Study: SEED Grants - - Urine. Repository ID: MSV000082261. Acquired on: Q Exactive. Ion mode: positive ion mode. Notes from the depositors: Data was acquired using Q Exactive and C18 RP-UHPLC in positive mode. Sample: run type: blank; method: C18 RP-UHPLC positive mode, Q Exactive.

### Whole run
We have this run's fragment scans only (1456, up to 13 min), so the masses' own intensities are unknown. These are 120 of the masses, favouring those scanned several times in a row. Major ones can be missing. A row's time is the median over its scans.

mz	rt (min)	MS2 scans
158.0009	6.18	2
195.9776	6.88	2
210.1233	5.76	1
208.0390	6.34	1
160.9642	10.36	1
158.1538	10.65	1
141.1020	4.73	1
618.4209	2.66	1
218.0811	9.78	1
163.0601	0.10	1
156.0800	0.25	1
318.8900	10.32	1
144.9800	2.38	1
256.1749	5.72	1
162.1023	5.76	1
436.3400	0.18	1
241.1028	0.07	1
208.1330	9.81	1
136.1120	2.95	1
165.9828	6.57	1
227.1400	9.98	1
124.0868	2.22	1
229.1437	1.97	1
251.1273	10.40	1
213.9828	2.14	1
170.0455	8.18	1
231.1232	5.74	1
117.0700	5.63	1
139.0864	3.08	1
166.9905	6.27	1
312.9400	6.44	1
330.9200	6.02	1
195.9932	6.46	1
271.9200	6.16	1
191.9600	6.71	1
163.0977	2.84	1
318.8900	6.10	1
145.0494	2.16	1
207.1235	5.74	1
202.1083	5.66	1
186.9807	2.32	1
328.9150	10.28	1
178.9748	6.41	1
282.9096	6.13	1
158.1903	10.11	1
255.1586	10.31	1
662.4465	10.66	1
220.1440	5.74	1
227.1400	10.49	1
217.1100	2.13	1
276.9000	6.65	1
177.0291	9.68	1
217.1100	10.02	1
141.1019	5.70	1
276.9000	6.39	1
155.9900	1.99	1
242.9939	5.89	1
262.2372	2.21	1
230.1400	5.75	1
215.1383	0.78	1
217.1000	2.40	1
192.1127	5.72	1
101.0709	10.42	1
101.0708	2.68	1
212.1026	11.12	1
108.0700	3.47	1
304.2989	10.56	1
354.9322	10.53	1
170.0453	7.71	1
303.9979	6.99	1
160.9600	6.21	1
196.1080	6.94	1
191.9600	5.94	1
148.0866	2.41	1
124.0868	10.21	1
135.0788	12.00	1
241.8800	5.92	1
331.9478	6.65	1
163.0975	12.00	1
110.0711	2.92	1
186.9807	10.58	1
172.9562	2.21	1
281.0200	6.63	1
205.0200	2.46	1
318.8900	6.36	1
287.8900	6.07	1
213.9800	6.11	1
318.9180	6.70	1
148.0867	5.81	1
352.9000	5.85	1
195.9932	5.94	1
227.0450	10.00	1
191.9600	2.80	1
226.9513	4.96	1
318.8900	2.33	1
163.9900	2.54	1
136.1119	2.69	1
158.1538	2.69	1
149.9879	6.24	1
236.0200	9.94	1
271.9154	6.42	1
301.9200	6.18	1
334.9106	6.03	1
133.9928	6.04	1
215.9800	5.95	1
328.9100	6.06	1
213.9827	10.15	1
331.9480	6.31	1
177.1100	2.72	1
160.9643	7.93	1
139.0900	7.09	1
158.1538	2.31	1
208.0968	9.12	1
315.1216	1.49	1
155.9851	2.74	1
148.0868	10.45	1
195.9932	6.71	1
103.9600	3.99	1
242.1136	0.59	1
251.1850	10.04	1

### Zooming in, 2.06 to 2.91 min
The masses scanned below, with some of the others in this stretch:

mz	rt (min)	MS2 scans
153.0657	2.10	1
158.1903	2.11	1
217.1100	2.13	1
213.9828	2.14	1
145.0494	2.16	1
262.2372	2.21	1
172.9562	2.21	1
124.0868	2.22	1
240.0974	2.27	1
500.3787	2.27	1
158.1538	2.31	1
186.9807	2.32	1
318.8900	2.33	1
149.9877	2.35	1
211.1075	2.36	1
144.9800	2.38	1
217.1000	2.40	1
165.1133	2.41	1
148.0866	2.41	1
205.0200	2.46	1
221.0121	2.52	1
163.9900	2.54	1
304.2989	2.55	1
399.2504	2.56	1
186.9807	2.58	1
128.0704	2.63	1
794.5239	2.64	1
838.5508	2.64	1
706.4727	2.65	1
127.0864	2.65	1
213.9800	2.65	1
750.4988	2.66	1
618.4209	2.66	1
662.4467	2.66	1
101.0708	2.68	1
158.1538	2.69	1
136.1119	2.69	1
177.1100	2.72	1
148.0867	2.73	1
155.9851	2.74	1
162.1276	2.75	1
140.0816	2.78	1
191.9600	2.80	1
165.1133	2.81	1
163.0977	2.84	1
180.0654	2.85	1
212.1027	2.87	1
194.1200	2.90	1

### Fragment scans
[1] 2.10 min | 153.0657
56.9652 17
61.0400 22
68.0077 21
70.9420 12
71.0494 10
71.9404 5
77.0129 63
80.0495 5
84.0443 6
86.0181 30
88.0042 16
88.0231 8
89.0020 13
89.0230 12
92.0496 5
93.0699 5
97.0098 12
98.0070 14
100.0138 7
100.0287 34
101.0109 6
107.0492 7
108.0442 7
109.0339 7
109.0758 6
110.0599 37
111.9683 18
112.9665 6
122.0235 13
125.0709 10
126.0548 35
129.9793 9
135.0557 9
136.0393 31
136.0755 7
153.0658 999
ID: [M+H]+ of C7H8N2O2: N1-Methyl-2-pyridone-5-carboxamide, Cn1cc(C(N)=O)ccc1=O, or an isomer much like it.
Peak assignments: 71.0494 = C4H7O+ loss of C3H2N2O; 77.0129 = C4HN2+ loss of C3H8O2; 80.0495 = C5H6N+ loss of C2H3NO2; 84.0443 = C4H6NO+ loss of C3H3NO; 92.0496 = C6H6N+ loss of CH3NO2; 108.0442 = C6H6NO+ loss of CH3NO; 109.0758 = C6H9N2+ loss of CO2; 110.0599 = C6H8NO+ loss of HNCO; 122.0235 = C6H4NO2+ loss of CH5N; 125.0709 = C6H9N2O+ loss of CO; 126.0548 = C6H8NO2+ loss of HCN; 135.0557 = C7H7N2O+ loss of H2O; 136.0393 = C7H6NO2+ loss of NH3; 153.0658 = precursor
Structure candidates for C7H8N2O2 [M+H]+, most likely first: N1-Methyl-2-pyridone-5-carboxamide, Cn1cc(C(N)=O)ccc1=O (0.43); not listed (0.57)

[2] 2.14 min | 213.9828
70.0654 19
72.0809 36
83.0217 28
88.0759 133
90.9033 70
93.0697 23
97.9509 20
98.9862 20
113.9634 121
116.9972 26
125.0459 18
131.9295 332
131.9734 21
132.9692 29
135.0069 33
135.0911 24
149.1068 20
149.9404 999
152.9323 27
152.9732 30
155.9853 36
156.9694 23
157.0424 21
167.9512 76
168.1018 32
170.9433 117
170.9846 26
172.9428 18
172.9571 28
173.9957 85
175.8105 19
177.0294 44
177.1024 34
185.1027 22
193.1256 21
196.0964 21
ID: Reads as inorganic or metal-containing ion.

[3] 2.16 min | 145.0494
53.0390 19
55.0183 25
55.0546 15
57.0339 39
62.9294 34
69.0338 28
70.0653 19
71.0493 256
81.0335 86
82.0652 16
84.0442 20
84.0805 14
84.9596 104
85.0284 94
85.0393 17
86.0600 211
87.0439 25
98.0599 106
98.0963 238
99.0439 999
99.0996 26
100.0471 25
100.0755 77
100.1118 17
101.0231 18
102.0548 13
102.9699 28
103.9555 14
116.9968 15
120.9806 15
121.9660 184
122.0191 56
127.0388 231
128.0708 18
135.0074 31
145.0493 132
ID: Composition C6H9O4+; not identified further.
Peak assignments: 71.0493 = C4H7O+ loss of C2H2O3; 81.0335 = C5H5O+ loss of CH2O2 + H2O; 85.0284 = C4H5O2+ loss of C2H4O2; 99.0439 = C5H7O2+ loss of CH2O2; 127.0388 = C6H7O3+ loss of H2O; 145.0493 = precursor

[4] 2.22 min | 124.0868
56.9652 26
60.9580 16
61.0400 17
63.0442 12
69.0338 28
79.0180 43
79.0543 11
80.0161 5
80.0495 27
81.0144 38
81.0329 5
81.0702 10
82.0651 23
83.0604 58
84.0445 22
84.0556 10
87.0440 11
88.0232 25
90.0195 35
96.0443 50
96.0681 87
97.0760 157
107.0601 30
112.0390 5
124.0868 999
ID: Composition C6H10N3+; not identified further. Likely class: Diazines.
Peak assignments: 80.0495 = C5H6N+ loss of CH4N2; 82.0651 = C5H8N+ loss of CH2N2; 83.0604 = C4H7N2+ loss of C2H3N; 84.0556 = C3H6N3+ loss of C3H4; 97.0760 = C5H9N2+ loss of HCN; 107.0601 = C6H7N2+ loss of NH3; 124.0868 = precursor

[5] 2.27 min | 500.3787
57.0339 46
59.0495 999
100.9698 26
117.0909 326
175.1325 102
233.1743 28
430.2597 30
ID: [M+NH4]+ of C24H50O9: PPG (8), CC(O)COC(C)COC(C)COC(C)COC(C)COC(C)COC(C)COC(C)CO, or an isomer much like it.
Peak assignments: 57.0339 = C3H5O+; 59.0495 = C3H7O+; 117.0909 = C6H13O2+; 175.1325 = C9H19O3+
Structure candidates for C24H50O9 [M+NH4]+, most likely first: PPG (8), CC(O)COC(C)COC(C)COC(C)COC(C)COC(C)COC(C)COC(C)CO (0.39); CC(O)COC(C)COC(C)COC(C)COCC(C)OCC(C)OCC(C)OCC(C)O (0.06); not listed (0.55)

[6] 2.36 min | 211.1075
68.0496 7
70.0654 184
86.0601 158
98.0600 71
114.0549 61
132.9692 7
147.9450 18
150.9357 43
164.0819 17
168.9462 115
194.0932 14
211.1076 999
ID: Likely formula C10H14N2O3 ([M+H]+, ion C10H15N2O3+). Likely class: Carboxylic acids and derivatives.
Peak assignments: 70.0654 = C4H8N+; 86.0601 = C4H8NO+; 98.0600 = C5H8NO+; 114.0549 = C5H8NO2+ loss of C5H7NO; 211.1076 = precursor
Structure candidates for C10H14N2O3 [M+H]+, most likely first: Cyclic-Pro-hyp, O=C1C2CC(O)CN2C(=O)C2CCCN12 (0.38); not listed (0.62)

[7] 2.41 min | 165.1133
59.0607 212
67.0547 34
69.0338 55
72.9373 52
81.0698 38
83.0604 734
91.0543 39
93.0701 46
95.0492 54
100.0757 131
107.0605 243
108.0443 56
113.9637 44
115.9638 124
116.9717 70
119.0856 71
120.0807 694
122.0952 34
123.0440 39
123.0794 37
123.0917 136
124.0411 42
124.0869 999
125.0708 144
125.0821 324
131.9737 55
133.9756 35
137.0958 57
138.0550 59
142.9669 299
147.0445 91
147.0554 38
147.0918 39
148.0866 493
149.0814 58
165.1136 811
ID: Composition C8H13N4+; not identified further.
Peak assignments: 59.0607 = C2H7N2+; 83.0604 = C4H7N2+ loss of C4H6N2; 107.0605 = C6H7N2+ loss of C2H6N2; 123.0917 = C7H11N2+ loss of CH2N2; 124.0869 = C6H10N3+ loss of C2H3N; 125.0821 = C5H9N4+ loss of C3H4; 148.0866 = C8H10N3+ loss of NH3; 149.0814 = C7H9N4+ loss of CH4; 165.1136 = precursor

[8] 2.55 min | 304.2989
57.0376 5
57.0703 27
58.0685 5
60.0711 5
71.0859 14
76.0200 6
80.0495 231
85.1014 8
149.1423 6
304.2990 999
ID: [M]+ of C21H38N: Cetylpyridinium, CCCCCCCCCCCCCCCC[n+]1ccccc1, or an isomer much like it. Likely class: Pyridines and derivatives.
Peak assignments: 57.0703 = C4H9+; 71.0859 = C5H11+; 80.0495 = C5H6N+; 304.2990 = precursor
Structure candidates for C21H38N [M]+, most likely first: Cetylpyridinium, CCCCCCCCCCCCCCCC[n+]1ccccc1 (0.49); not listed (0.51)

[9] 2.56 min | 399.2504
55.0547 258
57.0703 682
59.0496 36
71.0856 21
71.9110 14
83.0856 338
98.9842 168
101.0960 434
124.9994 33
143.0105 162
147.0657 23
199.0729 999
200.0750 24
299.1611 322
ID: [M+H]+ of C18H39O7P: Tri(butoxyethyl)phosphate, CCCCOCCOP(=O)(OCCOCCCC)OCCOCCCC, or an isomer much like it.
Peak assignments: 55.0547 = C4H7+; 57.0703 = C4H9+; 83.0856 = C6H11+; 98.9842 = H4O4P+; 101.0960 = C6H13O+; 143.0105 = C2H8O5P+; 199.0729 = C6H16O5P+; 299.1611 = C12H28O6P+
Structure candidates for C18H39O7P [M+H]+, most likely first: Tri(butoxyethyl)phosphate, CCCCOCCOP(=O)(OCCOCCCC)OCCOCCCC (0.48); not listed (0.52)

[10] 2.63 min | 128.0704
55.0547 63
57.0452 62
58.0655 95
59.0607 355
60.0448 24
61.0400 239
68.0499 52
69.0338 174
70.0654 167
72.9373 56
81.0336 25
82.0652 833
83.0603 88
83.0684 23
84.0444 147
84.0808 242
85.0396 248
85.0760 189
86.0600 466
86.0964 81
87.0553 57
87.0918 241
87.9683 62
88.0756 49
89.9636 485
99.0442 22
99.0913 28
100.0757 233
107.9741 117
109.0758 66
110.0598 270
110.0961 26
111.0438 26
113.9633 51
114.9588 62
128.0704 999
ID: Composition C6H10NO2+; not identified further.
Peak assignments: 55.0547 = C4H7+ loss of C2H3NO2; 58.0655 = C3H8N+ loss of C3H2O2; 68.0499 = C4H6N+ loss of C2H4O2; 69.0338 = C4H5O+ loss of C2H5NO; 70.0654 = C4H8N+ loss of C2H2O2; 82.0652 = C5H8N+ loss of CH2O2; 84.0444 = C4H6NO+ loss of C2H4O; 84.0808 = C5H10N+ loss of CO2; 86.0600 = C4H8NO+ loss of C2H2O; 100.0757 = C5H10NO+ loss of CO; 110.0598 = C6H8NO+ loss of H2O; 128.0704 = precursor

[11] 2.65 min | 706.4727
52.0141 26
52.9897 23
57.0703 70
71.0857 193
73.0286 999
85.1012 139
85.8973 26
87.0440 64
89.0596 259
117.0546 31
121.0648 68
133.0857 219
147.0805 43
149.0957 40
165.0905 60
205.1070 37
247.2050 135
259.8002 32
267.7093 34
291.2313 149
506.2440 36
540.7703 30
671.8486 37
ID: Likely formula C36H64O12 ([M+NH4]+, ion C36H68NO12+).
Peak assignments: 57.0703 = C4H9+; 71.0857 = C5H11+; 73.0286 = C3H5O2+; 85.1012 = C6H13+; 87.0440 = C4H7O2+; 89.0596 = C4H9O2+; 121.0648 = C8H9O+; 133.0857 = C6H13O3+; 147.0805 = C10H11O+; 165.0905 = C10H13O2+; 247.2050 = C17H27O+; 291.2313 = C19H31O2+
Structure candidates for C36H64O12 [M+NH4]+, most likely first: CCCCCCCCCc1ccc(OCCOCCOCCOCCOCCOCCOCCOCCOCCOCCOC=O)cc1 (in silico) (0.15); CCCCCCCCCc1ccc(OCCOCCOCCOCCOCCOCCOCCOCCOCCOCC(=O)OC)cc1 (0.08); CCCCCCCCCc1ccc(OCCOCCOCCOCCOCCOCCOCCOCCOCCOCCC(=O)O)cc1 (0.07); not listed (0.70)

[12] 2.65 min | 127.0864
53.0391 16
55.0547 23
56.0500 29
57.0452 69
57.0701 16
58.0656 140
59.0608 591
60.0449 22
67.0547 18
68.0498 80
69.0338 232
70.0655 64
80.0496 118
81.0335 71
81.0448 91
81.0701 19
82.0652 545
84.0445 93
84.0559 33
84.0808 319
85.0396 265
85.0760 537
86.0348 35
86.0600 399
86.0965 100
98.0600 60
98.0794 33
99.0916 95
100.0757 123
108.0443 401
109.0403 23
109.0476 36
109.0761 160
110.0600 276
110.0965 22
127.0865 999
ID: Composition C6H11N2O+; not identified further.
Peak assignments: 56.0500 = C3H6N+ loss of C3H5NO; 57.0452 = C2H5N2+ loss of C4H6O; 58.0656 = C3H8N+ loss of C3H3NO; 59.0608 = C2H7N2+ loss of C4H4O; 68.0498 = C4H6N+ loss of C2H5NO; 69.0338 = C4H5O+ loss of C2H6N2; 70.0655 = C4H8N+ loss of C2H3NO; 80.0496 = C5H6N+ loss of CH5NO; 81.0335 = C5H5O+ loss of CH6N2; 81.0448 = C4H5N2+ loss of C2H6O; 82.0652 = C5H8N+ loss of CH3NO; 84.0445 = C4H6NO+ loss of C2H5N; 84.0808 = C5H10N+ loss of HNCO; 85.0396 = C3H5N2O+ loss of C3H6; 85.0760 = C4H9N2+ loss of C2H2O; 86.0600 = C4H8NO+ loss of C2H3N; 98.0600 = C5H8NO+ loss of CH3N; 99.0916 = C5H11N2+ loss of CO; 100.0757 = C5H10NO+ loss of HCN; 109.0761 = C6H9N2+ loss of H2O; 110.0600 = C6H8NO+ loss of NH3; 127.0865 = precursor

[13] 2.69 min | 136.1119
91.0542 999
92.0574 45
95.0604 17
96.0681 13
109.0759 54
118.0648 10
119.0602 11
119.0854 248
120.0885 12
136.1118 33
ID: Composition C9H14N+; not identified further.
Peak assignments: 91.0542 = C7H7+ loss of C2H7N; 119.0854 = C9H11+ loss of NH3; 136.1118 = precursor

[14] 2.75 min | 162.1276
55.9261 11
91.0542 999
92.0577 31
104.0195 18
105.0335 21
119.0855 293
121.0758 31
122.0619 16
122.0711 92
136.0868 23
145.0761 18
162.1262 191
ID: Composition C11H16N+; not identified further. Likely class: Benzene and substituted derivatives.
Peak assignments: 91.0542 = C7H7+ loss of C4H9N; 119.0855 = C9H11+ loss of C2H5N; 162.1262 = precursor

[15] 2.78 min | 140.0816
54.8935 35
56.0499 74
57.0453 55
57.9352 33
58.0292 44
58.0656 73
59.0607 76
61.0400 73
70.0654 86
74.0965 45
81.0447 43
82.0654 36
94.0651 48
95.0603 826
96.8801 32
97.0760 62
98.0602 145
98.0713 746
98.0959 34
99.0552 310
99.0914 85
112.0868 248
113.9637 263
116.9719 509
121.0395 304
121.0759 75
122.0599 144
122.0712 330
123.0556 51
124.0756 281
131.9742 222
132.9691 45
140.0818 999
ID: Composition C6H10N3O+; not identified further.
Peak assignments: 56.0499 = C3H6N+ loss of C3H4N2O; 57.0453 = C2H5N2+ loss of C4H5NO; 58.0292 = C2H4NO+ loss of C4H6N2; 58.0656 = C3H8N+ loss of C3H2N2O; 59.0607 = C2H7N2+ loss of C4H3NO; 70.0654 = C4H8N+ loss of C2H2N2O; 81.0447 = C4H5N2+ loss of C2H5NO; 82.0654 = C5H8N+ loss of CH2N2O; 95.0603 = C5H7N2+ loss of CH3NO; 97.0760 = C5H9N2+ loss of HNCO; 98.0602 = C5H8NO+ loss of CH2N2; 98.0713 = C4H8N3+ loss of C2H2O; 99.0552 = C4H7N2O+ loss of C2H3N; 112.0868 = C5H10N3+ loss of CO; 122.0712 = C6H8N3+ loss of H2O; 123.0556 = C6H7N2O+ loss of NH3; 140.0818 = precursor

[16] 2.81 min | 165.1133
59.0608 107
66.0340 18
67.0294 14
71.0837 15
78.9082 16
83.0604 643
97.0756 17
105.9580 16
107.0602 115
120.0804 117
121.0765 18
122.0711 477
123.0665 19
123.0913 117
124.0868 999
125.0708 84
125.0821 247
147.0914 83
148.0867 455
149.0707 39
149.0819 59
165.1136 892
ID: Composition C8H13N4+; not identified further.
Peak assignments: 59.0608 = C2H7N2+; 83.0604 = C4H7N2+ loss of C4H6N2; 107.0602 = C6H7N2+ loss of C2H6N2; 122.0711 = C6H8N3+ loss of C2H5N; 123.0913 = C7H11N2+ loss of CH2N2; 124.0868 = C6H10N3+ loss of C2H3N; 125.0821 = C5H9N4+ loss of C3H4; 148.0867 = C8H10N3+ loss of NH3; 149.0819 = C7H9N4+ loss of CH4; 165.1136 = precursor

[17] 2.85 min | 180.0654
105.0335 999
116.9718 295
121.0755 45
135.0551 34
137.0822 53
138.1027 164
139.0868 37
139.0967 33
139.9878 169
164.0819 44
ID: Composition C9H10NO3+; not identified further. Likely class: Benzene and substituted derivatives.
Peak assignments: 105.0335 = C7H5O+ loss of C2H5NO2

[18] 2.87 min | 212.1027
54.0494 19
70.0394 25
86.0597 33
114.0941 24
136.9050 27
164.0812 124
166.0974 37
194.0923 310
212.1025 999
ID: Likely formula C9H13N3O3 ([M+H]+, ion C9H14N3O3+).
Peak assignments: 86.0597 = C4H8NO+; 164.0812 = C8H10N3O+ loss of CH4O2; 166.0974 = C8H12N3O+ loss of CH2O2; 194.0923 = C9H12N3O2+ loss of H2O; 212.1025 = precursor

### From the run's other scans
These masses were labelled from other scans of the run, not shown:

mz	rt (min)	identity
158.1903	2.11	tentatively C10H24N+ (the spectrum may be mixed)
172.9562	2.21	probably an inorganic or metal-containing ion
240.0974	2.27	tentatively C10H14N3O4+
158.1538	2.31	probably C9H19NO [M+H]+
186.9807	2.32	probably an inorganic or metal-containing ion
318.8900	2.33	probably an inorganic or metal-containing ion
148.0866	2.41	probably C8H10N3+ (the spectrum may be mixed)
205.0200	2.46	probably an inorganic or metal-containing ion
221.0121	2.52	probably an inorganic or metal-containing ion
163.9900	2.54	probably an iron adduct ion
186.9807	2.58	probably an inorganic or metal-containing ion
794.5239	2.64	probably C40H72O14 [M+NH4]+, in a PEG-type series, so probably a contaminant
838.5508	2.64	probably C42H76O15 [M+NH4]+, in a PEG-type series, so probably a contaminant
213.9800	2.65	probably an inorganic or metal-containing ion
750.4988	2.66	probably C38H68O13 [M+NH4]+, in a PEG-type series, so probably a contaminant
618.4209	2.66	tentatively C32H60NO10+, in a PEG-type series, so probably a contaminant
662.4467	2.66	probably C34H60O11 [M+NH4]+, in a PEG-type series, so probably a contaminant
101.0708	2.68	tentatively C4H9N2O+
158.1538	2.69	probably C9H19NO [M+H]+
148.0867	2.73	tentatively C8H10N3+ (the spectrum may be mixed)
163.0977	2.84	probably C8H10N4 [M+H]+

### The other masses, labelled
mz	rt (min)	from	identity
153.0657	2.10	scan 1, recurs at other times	N1-Methyl-2-pyridone-5-carboxamide or an isomer, C7H8N2O2 [M+H]+ (perhaps background, or a peak's tail)
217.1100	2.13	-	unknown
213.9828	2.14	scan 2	probably an inorganic or metal-containing ion
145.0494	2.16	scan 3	C6H9O4+
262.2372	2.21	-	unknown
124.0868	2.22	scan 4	C6H10N3+
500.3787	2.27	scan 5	PPG (8) or an isomer, C24H50O9 [M+NH4]+, usually a lab contaminant
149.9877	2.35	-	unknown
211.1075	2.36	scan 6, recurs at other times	probably C10H14N2O3 [M+H]+ (perhaps background, or a peak's tail)
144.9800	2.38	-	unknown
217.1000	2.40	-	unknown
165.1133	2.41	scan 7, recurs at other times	C8H13N4+ (perhaps background, or a peak's tail)
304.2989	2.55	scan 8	Cetylpyridinium or an isomer, C21H38N [M]+, usually a lab contaminant
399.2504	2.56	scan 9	Tri(butoxyethyl)phosphate or an isomer, C18H39O7P [M+H]+, usually a lab contaminant
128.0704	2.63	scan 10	C6H10NO2+
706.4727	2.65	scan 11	probably C36H64O12 [M+NH4]+, in a PEG-type series, so probably a contaminant
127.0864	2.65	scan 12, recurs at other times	C6H11N2O+ (perhaps background, or a peak's tail)
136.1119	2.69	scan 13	C9H14N+
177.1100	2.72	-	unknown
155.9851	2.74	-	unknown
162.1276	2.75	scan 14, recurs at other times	C11H16N+ (perhaps background, or a peak's tail)
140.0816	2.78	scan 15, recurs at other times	C6H10N3O+ (perhaps background, or a peak's tail)
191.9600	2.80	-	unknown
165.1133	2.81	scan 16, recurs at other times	C8H13N4+ (perhaps background, or a peak's tail)
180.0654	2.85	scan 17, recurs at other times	C9H10NO3+ (perhaps background, or a peak's tail)
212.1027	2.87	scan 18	probably C9H13N3O3 [M+H]+
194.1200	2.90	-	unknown